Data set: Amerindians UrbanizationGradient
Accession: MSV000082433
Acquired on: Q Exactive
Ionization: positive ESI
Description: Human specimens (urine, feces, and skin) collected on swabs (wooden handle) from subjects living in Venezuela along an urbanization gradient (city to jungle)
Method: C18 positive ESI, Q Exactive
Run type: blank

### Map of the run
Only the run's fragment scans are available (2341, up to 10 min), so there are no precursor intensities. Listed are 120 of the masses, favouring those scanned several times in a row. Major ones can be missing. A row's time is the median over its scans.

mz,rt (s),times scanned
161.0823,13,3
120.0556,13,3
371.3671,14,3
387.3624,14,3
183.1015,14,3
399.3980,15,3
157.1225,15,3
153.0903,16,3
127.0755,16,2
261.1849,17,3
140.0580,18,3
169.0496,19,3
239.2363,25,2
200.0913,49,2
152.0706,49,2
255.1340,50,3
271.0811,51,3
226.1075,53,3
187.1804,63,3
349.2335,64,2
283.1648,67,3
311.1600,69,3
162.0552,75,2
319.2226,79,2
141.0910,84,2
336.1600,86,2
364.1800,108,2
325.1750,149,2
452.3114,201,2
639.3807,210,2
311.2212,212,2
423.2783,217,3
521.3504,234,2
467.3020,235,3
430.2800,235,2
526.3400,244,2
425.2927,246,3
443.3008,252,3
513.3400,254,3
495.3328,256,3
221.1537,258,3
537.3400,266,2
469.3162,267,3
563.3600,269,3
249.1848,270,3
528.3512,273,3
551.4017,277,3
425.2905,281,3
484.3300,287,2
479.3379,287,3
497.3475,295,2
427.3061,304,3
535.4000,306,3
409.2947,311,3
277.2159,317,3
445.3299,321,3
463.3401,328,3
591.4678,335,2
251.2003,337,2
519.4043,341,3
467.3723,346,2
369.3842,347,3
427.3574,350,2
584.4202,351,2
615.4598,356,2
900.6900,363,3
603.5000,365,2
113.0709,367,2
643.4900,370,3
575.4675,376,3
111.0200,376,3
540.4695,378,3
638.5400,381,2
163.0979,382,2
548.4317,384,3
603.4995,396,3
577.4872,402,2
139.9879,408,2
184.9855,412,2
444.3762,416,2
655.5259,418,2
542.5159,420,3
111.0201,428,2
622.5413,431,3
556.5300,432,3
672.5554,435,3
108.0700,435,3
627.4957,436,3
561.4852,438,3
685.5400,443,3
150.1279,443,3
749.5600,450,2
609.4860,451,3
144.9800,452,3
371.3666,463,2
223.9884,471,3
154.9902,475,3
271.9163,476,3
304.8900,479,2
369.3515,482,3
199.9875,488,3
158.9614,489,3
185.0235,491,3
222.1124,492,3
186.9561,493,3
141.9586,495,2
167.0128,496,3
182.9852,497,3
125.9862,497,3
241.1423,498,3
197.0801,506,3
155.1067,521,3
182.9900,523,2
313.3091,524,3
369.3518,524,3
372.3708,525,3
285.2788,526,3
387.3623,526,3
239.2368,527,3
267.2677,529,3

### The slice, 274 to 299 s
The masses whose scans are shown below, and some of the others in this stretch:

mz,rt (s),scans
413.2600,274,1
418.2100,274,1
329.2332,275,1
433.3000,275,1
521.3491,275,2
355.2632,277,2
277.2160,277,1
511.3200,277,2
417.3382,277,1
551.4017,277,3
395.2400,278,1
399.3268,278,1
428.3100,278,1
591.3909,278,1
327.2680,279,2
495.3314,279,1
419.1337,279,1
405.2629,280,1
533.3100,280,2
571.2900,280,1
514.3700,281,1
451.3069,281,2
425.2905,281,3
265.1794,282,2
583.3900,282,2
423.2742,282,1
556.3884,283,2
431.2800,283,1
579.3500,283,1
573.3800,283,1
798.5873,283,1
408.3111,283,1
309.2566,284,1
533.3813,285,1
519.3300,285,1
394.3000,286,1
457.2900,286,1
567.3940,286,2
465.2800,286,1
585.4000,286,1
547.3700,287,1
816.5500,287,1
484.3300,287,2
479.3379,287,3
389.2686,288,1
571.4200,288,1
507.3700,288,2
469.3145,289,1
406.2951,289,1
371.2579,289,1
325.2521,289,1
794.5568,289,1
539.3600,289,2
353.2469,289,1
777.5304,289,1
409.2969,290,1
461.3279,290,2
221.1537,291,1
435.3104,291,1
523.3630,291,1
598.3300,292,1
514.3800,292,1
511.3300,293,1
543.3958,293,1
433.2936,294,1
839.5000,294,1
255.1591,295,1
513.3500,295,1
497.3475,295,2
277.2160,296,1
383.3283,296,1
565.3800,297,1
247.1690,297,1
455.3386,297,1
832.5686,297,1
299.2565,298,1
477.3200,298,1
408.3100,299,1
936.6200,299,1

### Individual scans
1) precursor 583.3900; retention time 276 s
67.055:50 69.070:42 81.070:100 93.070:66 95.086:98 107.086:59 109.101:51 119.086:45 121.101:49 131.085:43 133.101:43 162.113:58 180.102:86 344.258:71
Low-mass fragments fit 109.101 C8H13+, 107.086 C8H11+, 95.086 C7H11+, 93.070 C7H9+, 81.070 C6H9+.

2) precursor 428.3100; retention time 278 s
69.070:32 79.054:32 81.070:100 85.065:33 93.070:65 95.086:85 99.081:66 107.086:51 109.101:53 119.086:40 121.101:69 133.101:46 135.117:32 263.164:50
Low-mass fragments fit 109.101 C8H13+, 107.086 C8H11+, 95.086 C7H11+, 93.070 C7H9+, 81.070 C6H9+.

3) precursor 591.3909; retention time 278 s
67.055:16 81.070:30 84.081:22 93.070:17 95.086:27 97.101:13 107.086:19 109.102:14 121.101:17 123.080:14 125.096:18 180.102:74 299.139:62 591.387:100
Ion formula probably C35H51N4O4+. A better scan would help confirm this. Confidence 0.57.
Ranked candidates for C35H50N4O4 [M+H]+:
  16% C=CCCc1cc(C)nc(OC)c1CNC(=O)c1cccc(N(CC)C2CCC(NC(=O)OC(C)(C)C)CC2)c1CC=C
  13% C=CCCc1cc(C)nc(OC)c1CNC(=O)c1cccc(N(CC)C2CCC(N(C(=O)O)C(C)(C)C)CC2)c1CC=C
  71% something else

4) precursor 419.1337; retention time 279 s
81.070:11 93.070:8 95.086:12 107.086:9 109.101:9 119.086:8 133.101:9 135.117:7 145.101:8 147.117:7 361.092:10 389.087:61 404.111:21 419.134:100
C21H23O9+; most likely C21H22O9 as [M+H]+. No structure assigned. Confidence 0.96.

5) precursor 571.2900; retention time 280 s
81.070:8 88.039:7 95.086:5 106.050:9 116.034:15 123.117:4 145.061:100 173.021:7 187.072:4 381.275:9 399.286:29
Low-mass fragments fit 145.061 C5H9N2O3+, 116.034 C4H6NO3+, 106.050 C3H8NO3+, 88.039 C3H6NO2+, 81.070 C6H9+.

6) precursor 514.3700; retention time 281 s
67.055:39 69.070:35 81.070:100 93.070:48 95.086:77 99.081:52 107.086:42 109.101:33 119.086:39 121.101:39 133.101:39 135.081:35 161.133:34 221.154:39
Low-mass fragments fit 107.086 C8H11+, 95.086 C7H11+, 93.070 C7H9+, 81.070 C6H9+, 67.055 C5H7+. Candidate ion formulas, none certain: C35H48NO2+, score 0.18.

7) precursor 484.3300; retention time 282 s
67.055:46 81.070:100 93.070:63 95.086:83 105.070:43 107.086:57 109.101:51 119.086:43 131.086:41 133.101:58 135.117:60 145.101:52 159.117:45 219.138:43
Low-mass fragments fit 145.101 C11H13+, 107.086 C8H11+, 95.086 C7H11+, 93.070 C7H9+, 81.070 C6H9+.

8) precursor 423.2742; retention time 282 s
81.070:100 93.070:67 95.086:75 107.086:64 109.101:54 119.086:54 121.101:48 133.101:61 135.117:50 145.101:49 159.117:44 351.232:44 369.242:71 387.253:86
Assigned ions: 387.253 C24H35O4+, 81.070 C6H9+. The ion is C24H39O6+. Confidence 0.99.

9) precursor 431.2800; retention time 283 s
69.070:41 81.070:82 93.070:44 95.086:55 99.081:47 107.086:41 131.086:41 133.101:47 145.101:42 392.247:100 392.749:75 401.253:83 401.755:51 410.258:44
Ion formula probably C26H39O5+. Another ion of the same compound would help confirm this. Confidence 0.68.

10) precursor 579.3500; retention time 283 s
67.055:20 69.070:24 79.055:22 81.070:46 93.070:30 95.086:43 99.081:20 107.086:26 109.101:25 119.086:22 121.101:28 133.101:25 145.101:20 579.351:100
Ion formula probably C30H52NaO9+. Another ion of the same compound would help confirm this. Confidence 0.72.

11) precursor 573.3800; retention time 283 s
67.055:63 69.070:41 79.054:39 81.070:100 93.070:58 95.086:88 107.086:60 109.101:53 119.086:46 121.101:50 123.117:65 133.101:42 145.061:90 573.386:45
Low-mass fragments fit 145.061 C5H9N2O3+, 123.117 C9H15+, 95.086 C7H11+, 81.070 C6H9+, 67.055 C5H7+.

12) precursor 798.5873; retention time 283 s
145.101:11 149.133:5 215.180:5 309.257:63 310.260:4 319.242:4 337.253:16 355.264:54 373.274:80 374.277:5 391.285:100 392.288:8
[2M+NH4]+ of C24H38O4; probably 12-Ketolithocholic acid, CC(CCC(=O)O)C1CCC2C3CCC4CC(O)CCC4(C)C3CC(=O)C12C or a near isomer. Confidence 0.78. Likely class: Steroids and steroid derivatives. Another ion of the same compound would help confirm this.

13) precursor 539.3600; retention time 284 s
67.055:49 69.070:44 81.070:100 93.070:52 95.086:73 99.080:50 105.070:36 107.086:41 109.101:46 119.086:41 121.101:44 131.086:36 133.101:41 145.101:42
Ion formula probably C30H51O8+. Another ion of the same compound would help confirm this. Confidence 0.89.

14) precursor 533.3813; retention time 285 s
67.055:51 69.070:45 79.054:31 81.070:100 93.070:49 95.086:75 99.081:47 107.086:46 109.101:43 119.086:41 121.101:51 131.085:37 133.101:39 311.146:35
Fragment formulas: 95.086 C7H11+, 93.070 C7H9+, 81.070 C6H9+, 67.055 C5H7+. The ion is C32H53O6+. Confidence 0.92.

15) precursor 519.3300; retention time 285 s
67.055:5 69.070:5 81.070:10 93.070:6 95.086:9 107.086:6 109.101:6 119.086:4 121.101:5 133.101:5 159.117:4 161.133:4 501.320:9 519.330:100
Losses from the precursor: H2O to 501.320. Ion formula probably C28H48NaO7+. A better scan would help confirm this. Confidence 0.72.

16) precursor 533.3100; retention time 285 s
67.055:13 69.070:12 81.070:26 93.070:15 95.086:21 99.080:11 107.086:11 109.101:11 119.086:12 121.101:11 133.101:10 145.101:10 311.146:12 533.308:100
C28H46NaO8+; most likely C28H46O8 as [M+Na]+. No structure assigned. Another ion of the same compound would help confirm this. Confidence 0.82.

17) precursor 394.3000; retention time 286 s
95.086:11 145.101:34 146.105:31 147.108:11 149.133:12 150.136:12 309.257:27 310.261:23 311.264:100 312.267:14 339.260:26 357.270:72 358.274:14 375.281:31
Low-mass fragments fit 149.133 C11H17+, 145.101 C11H13+, 95.086 C7H11+.

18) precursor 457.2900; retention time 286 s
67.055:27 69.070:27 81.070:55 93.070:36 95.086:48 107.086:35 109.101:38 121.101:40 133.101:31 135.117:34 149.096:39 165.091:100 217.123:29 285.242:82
Low-mass fragments fit 109.101 C8H13+, 107.086 C8H11+, 95.086 C7H11+, 93.070 C7H9+, 81.070 C6H9+. Candidate ion formulas, none certain: C23H41N2O7+, score 0.19. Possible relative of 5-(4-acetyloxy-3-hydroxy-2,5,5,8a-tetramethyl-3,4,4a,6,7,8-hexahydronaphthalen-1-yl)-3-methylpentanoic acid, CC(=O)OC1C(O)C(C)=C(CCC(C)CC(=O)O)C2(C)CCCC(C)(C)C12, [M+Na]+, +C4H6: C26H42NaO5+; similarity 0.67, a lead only.

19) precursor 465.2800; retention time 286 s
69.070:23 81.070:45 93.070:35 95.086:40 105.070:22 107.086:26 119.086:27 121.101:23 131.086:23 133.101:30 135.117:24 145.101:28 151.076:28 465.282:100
Assigned ions: 151.076 C9H11O2+, 145.101 C11H13+, 119.086 C9H11+, 95.086 C7H11+, 93.070 C7H9+, 81.070 C6H9+. Best formula C24H42O7 as [M+Na]+; not identified further.

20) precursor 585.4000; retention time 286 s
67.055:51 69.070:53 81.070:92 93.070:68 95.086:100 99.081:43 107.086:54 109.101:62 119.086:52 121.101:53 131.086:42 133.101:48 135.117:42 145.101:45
Low-mass fragments fit 109.101 C8H13+, 107.086 C8H11+, 95.086 C7H11+, 93.070 C7H9+, 81.070 C6H9+. Candidate ion formulas, none certain: C32H57O9+, score 0.41.

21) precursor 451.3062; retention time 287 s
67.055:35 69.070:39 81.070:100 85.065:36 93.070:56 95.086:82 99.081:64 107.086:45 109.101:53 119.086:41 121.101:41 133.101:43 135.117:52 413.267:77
The ion is C26H43O6+. Confidence 0.95.

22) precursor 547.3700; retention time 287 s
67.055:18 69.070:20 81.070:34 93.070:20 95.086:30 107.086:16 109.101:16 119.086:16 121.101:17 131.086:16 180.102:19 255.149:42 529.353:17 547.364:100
Low-mass fragments fit 95.086 C7H11+, 93.070 C7H9+, 81.070 C6H9+, 69.070 C5H9+, 67.055 C5H7+.

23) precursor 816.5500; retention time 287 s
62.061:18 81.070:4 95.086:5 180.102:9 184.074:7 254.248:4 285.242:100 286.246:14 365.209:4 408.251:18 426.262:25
Low-mass fragments fit 95.086 C7H11+, 62.061 C2H8NO+.

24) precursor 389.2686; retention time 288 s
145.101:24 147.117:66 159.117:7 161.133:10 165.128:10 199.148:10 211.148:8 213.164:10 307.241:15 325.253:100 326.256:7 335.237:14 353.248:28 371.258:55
The ion is C24H37O4+. Confidence 1.00.

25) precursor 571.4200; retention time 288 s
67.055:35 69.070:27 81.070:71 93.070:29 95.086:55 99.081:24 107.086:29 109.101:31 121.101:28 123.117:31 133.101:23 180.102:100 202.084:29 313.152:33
Low-mass fragments fit 123.117 C9H15+, 109.101 C8H13+, 95.086 C7H11+, 81.070 C6H9+, 67.055 C5H7+.

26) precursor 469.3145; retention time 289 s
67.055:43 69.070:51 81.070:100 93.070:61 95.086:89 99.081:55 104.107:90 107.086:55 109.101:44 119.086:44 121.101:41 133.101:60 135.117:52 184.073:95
Low-mass fragments fit 107.086 C8H11+, 104.107 C5H14NO+, 95.086 C7H11+, 93.070 C7H9+, 81.070 C6H9+.

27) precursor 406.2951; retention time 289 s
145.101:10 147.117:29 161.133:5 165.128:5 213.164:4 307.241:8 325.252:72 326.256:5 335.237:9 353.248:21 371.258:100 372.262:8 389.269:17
Peaks explained: 389.269 C24H37O4+, 371.258 C24H35O3+, 353.248 C24H33O2+, 325.252 C23H33O+. The ion is C24H40NO4+. Confidence 1.00. Likely class: Steroids and steroid derivatives.

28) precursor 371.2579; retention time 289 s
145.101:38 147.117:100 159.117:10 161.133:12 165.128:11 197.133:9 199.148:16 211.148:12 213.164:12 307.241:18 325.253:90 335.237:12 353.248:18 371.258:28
Assigned product ions: 325.253 C23H33O+, 145.101 C11H13+. The ion is C24H35O3+. Confidence 1.00. Likely class: Steroids and steroid derivatives.

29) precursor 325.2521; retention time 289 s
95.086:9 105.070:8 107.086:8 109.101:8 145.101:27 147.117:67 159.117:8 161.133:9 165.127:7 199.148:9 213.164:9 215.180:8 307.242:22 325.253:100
The ion is C23H33O+. Confidence 0.99.

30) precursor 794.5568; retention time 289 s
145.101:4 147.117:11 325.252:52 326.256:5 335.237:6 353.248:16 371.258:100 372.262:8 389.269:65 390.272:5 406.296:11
C48H76NO8+; most likely C24H36O4 as [2M+NH4]+. No structure assigned. Confidence 0.82. Likely class: Steroids and steroid derivatives. Another ion of the same compound would help confirm this.

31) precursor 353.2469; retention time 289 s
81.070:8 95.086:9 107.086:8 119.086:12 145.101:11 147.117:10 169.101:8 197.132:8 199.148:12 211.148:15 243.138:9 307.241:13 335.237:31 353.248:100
The ion is C24H33O2+. Confidence 1.00.

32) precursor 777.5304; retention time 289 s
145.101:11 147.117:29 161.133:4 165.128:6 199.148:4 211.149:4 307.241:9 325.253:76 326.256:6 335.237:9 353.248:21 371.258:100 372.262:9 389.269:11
Elutes with scan 30, and the two masses fit one molecule, C24H36O4, as [2M+NH4]+ there and [2M+H]+ here. The ion is then C48H73O8+.

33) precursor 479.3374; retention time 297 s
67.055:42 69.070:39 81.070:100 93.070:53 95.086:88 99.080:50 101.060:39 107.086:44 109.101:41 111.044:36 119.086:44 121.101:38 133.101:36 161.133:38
C28H47O6+; most likely C28H46O6 as [M+H]+. No structure assigned. Confidence 0.81.

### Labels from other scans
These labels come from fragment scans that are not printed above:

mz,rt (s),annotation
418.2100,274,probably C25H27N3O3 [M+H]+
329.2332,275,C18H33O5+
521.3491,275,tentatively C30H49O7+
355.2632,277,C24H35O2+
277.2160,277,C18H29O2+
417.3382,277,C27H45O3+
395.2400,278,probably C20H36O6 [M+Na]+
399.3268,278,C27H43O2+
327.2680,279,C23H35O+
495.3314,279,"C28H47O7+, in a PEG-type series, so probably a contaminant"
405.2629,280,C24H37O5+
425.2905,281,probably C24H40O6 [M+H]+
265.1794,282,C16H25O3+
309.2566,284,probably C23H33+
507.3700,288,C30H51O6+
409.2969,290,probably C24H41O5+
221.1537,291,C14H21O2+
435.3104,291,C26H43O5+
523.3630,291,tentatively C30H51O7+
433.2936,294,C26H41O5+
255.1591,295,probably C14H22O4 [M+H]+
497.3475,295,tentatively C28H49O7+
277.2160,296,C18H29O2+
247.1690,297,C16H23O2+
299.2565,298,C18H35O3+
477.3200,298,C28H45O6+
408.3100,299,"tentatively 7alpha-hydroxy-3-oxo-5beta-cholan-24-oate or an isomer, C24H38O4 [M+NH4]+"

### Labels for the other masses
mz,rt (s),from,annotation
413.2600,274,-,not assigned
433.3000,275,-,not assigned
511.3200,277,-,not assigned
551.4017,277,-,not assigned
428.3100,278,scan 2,not assigned
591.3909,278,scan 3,tentatively C35H51N4O4+
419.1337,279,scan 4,probably C21H22O9 [M+H]+
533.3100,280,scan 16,probably C28H46O8 [M+Na]+
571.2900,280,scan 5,not assigned
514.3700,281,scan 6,not assigned
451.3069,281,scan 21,"C26H43O6+, in a PEG-type series, so probably a contaminant"
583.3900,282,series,"likely an ethoxylated polymer, in a series with steps of C2H4O"
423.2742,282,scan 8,C24H39O6+
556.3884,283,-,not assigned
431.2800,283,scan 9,tentatively C26H39O5+
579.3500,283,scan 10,tentatively C30H52NaO9+
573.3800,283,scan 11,not assigned
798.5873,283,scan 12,"likely 12-Ketolithocholic acid or an isomer, C24H38O4 [2M+NH4]+"
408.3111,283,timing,probably [M+NH4]+ of the molecule that gives 798.5873 (likely 12-Ketolithocholic acid or an isomer)
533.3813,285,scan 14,C32H53O6+
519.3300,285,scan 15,tentatively C28H48NaO7+
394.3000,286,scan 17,not assigned
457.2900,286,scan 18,not assigned
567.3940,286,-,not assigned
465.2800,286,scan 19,probably C24H42O7 [M+Na]+
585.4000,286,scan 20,not assigned
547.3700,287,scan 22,not assigned
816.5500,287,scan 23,not assigned
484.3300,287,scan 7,not assigned
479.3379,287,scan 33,probably C28H46O6 [M+H]+
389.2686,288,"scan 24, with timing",probably [M+H]+ of the molecule that gives 794.5568 (C24H36O4)
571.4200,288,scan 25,not assigned
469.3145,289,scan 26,not assigned
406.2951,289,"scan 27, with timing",probably [M+NH4]+ of the molecule that gives 794.5568 (C24H36O4)
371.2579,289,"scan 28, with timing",probably [M+H-H2O]+ of the molecule that gives 794.5568 (C24H36O4)
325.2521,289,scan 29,C23H33O+
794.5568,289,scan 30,probably C24H36O4 [2M+NH4]+
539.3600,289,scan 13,"tentatively C30H51O8+, in a PEG-type series, so probably a contaminant"
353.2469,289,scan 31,C24H33O2+
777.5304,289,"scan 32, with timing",probably [2M+H]+ of the molecule that gives 794.5568 (C24H36O4)
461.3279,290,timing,probably [M+H-H2O]+ of the molecule that gives 479.3379 (C28H46O6)
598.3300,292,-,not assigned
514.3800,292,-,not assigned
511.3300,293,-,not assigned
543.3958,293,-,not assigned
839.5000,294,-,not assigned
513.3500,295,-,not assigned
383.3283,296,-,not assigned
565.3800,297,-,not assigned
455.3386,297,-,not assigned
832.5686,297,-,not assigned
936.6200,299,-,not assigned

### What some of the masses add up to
- At 283 s, 2 masses probably come from one molecule, likely 12-Ketolithocholic acid or an isomer (C24H38O4): 798.5873 [2M+NH4]+ and 408.3111 [M+NH4]+.
- At 287 s, 2 masses probably come from one molecule, C28H46O6: 479.3379 [M+H]+ and 461.3279 [M+H-H2O]+.
- At 289 s, 5 masses probably come from one molecule, C24H36O4: 794.5568 [2M+NH4]+, 389.2686 [M+H]+, 406.2951 [M+NH4]+, 371.2579 [M+H-H2O]+ and 777.5304 [2M+H]+.